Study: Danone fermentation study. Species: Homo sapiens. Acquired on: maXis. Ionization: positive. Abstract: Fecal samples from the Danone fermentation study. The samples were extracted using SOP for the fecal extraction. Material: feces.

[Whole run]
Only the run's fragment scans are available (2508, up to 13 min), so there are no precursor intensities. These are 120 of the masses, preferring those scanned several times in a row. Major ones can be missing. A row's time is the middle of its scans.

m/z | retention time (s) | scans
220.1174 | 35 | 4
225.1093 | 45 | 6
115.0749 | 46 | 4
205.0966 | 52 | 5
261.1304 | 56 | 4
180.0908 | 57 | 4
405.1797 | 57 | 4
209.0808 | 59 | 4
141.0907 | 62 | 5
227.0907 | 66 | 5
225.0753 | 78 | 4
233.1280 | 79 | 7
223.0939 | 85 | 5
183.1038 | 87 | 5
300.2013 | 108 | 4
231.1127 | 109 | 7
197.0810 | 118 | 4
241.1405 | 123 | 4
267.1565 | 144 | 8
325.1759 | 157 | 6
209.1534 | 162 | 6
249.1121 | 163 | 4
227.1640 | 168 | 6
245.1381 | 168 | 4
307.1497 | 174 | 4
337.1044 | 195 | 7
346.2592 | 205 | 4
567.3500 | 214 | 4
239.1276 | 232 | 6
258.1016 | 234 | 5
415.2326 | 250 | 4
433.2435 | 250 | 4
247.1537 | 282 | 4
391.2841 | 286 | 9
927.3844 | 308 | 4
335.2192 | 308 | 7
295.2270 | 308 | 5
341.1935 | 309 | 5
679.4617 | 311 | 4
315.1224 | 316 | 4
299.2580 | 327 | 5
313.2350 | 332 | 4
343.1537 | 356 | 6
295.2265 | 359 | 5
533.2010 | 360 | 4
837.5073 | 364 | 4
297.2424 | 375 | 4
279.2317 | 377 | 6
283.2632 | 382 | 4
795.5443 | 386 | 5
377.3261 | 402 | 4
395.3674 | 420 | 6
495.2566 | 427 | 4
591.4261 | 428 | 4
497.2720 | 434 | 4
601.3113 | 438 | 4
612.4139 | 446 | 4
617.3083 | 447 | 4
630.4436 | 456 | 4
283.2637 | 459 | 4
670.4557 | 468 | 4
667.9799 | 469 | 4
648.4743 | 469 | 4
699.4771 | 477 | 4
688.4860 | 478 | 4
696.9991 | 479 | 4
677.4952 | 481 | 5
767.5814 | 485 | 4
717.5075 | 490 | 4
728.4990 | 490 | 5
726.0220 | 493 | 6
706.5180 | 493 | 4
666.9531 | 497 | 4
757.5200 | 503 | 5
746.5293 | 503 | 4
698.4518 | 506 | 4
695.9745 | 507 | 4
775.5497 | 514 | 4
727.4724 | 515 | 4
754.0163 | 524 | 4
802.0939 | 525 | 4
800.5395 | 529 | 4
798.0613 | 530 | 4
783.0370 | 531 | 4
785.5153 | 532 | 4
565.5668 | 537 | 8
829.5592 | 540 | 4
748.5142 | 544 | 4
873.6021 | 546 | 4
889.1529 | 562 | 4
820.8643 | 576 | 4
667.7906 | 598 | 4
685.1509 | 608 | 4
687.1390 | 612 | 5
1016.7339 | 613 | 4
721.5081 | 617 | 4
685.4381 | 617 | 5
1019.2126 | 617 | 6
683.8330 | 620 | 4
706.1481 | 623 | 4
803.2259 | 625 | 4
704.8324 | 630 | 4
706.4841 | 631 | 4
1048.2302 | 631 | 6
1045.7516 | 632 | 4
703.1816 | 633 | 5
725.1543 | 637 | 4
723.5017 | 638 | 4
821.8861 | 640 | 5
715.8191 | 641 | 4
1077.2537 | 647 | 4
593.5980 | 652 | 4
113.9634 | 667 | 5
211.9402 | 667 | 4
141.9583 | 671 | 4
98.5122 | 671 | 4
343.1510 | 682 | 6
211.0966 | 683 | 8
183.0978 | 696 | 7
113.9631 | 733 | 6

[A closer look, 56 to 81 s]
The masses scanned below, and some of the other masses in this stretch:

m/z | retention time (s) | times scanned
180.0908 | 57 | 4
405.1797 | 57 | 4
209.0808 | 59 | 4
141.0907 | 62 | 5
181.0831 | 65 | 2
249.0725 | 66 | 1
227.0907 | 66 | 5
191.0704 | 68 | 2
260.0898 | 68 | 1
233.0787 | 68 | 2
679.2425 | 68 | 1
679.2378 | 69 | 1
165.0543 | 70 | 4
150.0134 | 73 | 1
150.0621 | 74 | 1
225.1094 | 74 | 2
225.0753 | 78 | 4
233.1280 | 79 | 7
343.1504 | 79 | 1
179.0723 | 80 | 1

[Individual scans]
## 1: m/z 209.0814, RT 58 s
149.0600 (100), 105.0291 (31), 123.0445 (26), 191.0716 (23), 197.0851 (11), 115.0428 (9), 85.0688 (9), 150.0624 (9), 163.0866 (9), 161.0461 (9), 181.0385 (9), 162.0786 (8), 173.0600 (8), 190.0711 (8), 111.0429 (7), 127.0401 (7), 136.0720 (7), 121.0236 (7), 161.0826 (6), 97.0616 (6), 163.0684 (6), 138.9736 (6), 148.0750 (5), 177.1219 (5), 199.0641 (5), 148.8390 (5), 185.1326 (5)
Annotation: Ion formula C11H13O4+; adduct and structure open. A better scan would help confirm this. Estimated probability 0.94.
Fragment ions:
m/z 173.0600 C11H9O2+ (loss of 2 H2O)
m/z 149.0600 C9H9O2+ (loss of C2H4O2)
m/z 123.0445 C7H7O2+ (loss of C4H6O2)
m/z 111.0429 C6H7O2+ (loss of C5H6O2)

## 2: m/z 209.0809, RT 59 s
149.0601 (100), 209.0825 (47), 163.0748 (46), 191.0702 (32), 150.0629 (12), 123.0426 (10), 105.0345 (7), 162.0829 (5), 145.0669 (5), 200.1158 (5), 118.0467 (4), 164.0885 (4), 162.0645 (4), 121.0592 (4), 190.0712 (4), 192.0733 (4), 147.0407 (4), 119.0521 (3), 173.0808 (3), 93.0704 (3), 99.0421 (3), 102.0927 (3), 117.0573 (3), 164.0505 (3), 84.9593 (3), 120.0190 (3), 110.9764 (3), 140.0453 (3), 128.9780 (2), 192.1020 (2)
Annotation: Ion formula C11H13O4+; adduct and structure open. A better scan would help confirm this. Estimated probability 0.91.
Fragment ions:
m/z 209.0825 precursor
m/z 191.0702 C11H11O3+ (loss of H2O)
m/z 163.0748 C10H11O2+ (loss of CH2O2)
m/z 149.0601 C9H9O2+ (loss of C2H4O2)

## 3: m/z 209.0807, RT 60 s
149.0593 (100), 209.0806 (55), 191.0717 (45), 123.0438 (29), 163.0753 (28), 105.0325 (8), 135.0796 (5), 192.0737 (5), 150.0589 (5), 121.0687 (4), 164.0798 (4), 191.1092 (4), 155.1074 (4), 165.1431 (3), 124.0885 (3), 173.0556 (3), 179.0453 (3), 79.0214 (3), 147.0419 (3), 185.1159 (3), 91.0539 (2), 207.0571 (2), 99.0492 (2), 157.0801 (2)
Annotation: Ion formula C11H13O4+; adduct and structure open. A better scan would help confirm this. Estimated probability 0.91.
Fragment ions:
m/z 209.0806 precursor
m/z 163.0753 C10H11O2+ (loss of CH2O2)
m/z 149.0593 C9H9O2+ (loss of C2H4O2)
m/z 135.0796 C9H11O+ (loss of C2H2O3)
m/z 123.0438 C7H7O2+ (loss of C4H6O2)
m/z 105.0325 C7H5O+

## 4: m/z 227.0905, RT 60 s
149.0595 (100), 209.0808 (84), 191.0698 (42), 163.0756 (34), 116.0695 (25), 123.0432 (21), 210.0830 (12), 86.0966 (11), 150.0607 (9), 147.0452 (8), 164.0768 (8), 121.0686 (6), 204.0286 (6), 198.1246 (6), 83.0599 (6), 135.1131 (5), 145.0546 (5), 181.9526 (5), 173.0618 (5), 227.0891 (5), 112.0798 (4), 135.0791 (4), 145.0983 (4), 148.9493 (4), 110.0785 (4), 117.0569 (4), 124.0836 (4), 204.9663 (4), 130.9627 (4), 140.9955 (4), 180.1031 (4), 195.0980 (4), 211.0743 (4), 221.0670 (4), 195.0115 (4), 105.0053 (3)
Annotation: Precursor loses H2O to 209.0808, 2 H2O to 191.0698. Small ions: 83.0599 C4H7N2+.

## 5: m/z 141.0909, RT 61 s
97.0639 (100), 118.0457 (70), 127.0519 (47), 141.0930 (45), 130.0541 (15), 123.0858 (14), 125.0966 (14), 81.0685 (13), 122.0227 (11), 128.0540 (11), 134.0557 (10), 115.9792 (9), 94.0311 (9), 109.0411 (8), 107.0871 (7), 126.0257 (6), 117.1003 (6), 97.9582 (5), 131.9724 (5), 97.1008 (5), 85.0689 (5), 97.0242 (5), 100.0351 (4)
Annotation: Ion formula C8H13O2+; adduct and structure open. Some main peaks are unassigned, so the spectrum may be mixed.

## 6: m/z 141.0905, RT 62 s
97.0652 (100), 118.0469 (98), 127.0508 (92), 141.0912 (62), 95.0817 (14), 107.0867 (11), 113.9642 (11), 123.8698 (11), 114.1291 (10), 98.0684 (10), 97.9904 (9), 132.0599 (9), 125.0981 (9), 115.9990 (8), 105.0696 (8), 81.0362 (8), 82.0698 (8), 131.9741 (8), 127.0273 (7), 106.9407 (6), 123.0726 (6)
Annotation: Ion formula C8H13O2+; adduct and structure open. A better scan would help confirm this. Some main peaks are unassigned, so the spectrum may be mixed.

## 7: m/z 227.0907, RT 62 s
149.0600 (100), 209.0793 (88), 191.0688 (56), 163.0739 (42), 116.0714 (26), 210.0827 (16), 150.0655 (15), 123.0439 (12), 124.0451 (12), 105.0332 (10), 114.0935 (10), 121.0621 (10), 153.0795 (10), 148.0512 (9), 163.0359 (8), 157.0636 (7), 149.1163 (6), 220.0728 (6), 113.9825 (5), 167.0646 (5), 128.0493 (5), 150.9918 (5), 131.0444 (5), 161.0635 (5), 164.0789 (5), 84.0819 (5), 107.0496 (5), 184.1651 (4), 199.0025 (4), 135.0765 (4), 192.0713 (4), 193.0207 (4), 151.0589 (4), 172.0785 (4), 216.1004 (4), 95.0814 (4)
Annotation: Ion formula C11H15O5+; adduct and structure open. This ion alone may not settle the call.

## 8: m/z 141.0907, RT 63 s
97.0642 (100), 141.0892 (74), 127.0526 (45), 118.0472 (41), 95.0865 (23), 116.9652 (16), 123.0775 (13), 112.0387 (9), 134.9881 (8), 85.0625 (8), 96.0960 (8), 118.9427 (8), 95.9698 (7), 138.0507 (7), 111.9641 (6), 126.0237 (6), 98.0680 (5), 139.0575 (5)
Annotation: Ion formula C8H13O2+; adduct and structure open. A better scan would help confirm this.

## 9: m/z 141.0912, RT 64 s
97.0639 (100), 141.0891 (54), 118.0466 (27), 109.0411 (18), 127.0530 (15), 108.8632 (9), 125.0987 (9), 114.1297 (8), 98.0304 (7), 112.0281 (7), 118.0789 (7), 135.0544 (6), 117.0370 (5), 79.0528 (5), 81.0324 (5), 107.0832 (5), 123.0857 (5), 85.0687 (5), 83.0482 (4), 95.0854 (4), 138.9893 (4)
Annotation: Ranked ion formulas (unconfirmed): C8H13O2+ 0.10.

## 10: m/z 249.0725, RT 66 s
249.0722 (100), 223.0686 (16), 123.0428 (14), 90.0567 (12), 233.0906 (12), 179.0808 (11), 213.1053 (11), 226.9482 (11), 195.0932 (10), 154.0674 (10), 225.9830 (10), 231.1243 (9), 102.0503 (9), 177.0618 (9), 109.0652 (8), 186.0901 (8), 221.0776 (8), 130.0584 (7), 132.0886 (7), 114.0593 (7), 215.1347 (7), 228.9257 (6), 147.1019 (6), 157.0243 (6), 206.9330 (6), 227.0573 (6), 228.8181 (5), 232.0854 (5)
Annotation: Ion formula C11H14NaO5+; adduct and structure open. This ion alone may not settle the call.

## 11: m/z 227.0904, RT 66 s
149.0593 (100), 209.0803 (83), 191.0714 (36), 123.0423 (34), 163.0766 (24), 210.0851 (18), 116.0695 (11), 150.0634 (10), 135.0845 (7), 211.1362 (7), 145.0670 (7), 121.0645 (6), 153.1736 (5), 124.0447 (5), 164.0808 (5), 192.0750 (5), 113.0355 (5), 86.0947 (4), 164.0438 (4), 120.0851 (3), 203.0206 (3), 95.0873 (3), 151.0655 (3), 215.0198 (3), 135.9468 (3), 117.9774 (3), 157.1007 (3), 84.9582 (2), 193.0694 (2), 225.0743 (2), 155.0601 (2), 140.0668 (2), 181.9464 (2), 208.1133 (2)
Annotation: Ion formula probably C11H15O5+. This ion alone may not settle the call. Estimated probability 0.87.
Fragment ions:
m/z 209.0803 C11H13O4+ (loss of H2O)
m/z 149.0593 C9H9O2+ (loss of C2H6O3)
m/z 121.0645 C8H9O+

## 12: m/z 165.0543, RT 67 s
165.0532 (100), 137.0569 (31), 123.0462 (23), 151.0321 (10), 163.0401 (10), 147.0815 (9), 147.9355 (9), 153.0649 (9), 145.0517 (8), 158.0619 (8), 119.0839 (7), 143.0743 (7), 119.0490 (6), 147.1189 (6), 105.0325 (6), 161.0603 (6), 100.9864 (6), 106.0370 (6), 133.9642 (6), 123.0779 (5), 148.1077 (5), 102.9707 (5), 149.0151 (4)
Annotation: Ion formula C9H9O3+; adduct and structure open.

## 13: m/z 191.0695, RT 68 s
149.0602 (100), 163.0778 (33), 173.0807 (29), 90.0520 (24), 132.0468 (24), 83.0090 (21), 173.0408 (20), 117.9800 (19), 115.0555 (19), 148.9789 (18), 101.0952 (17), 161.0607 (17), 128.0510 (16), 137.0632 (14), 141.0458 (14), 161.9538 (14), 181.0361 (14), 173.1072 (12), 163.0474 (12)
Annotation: Ion formula C11H11O3+; adduct and structure open. May be an in-source fragment.

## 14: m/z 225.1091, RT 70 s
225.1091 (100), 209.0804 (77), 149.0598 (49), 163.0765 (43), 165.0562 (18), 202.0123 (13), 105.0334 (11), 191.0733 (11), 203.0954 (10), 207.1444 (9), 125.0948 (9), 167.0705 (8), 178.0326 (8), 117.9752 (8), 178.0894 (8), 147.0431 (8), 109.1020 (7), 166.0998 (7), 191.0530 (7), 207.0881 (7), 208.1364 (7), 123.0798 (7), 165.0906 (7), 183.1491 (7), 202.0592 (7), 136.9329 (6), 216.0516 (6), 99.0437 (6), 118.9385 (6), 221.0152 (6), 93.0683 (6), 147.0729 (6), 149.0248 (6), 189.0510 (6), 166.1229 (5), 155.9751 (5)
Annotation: Small ions: 167.0705 C9H11O3+, 99.0437 C5H7O2+.

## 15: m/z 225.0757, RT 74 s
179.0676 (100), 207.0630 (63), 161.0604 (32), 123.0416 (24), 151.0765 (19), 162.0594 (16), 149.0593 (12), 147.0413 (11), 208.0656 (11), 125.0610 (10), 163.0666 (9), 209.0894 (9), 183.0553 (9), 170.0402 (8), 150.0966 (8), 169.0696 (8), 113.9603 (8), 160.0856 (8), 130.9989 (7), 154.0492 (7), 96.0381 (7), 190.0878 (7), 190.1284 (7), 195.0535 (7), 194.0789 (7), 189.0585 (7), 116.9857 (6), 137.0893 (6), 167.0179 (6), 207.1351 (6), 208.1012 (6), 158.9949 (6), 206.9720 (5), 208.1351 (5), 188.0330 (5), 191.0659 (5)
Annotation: Ion formula C11H13O5+; adduct and structure open.

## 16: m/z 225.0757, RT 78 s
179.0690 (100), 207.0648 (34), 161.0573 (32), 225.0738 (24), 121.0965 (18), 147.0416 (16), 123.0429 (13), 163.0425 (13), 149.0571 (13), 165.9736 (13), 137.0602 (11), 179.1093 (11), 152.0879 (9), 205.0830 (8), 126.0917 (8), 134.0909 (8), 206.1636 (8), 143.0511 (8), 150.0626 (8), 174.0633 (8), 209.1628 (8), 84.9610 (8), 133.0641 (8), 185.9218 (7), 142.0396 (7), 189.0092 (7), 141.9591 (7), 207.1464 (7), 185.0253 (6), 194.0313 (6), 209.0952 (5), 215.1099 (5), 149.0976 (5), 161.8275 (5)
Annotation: Ion formula C11H13O5+; adduct and structure open. Estimated probability 0.99.
Fragment ions:
m/z 225.0738 precursor
m/z 207.0648 C11H11O4+ (loss of H2O)
m/z 179.0690 C10H11O3+ (loss of CH2O2)
m/z 137.0602 C8H9O2+ (loss of C3H4O3)
m/z 133.0641 C9H9O+ (loss of C2H4O4)
m/z 123.0429 C7H7O2+

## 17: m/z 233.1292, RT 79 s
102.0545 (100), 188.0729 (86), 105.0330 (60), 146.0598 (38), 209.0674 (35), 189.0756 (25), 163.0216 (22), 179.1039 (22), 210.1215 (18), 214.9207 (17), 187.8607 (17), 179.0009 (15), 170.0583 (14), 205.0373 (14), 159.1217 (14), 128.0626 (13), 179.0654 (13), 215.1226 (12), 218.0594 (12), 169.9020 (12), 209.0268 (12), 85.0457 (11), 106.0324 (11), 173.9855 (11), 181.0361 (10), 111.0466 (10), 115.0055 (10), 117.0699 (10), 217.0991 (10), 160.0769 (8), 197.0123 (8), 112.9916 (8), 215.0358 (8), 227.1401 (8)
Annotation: Ion formula C13H17N2O2+; adduct and structure open. A better scan would help confirm this.

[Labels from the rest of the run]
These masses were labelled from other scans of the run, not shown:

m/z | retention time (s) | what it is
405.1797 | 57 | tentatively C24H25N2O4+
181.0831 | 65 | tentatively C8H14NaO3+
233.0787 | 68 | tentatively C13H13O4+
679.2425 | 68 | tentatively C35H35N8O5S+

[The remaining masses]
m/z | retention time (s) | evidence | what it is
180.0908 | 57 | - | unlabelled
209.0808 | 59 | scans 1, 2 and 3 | probably C11H13O4+
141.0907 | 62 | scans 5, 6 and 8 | probably C8H13O2+ (the spectrum may be mixed)
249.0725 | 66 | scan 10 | probably C11H14NaO5+
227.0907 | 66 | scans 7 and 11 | probably C11H15O5+
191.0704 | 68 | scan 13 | probably C11H11O3+
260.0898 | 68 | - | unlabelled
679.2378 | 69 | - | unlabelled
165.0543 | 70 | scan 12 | probably C9H9O3+
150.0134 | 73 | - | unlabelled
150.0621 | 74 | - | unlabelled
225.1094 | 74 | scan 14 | unlabelled
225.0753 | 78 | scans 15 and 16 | probably C11H13O5+
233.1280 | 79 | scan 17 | probably C13H17N2O2+
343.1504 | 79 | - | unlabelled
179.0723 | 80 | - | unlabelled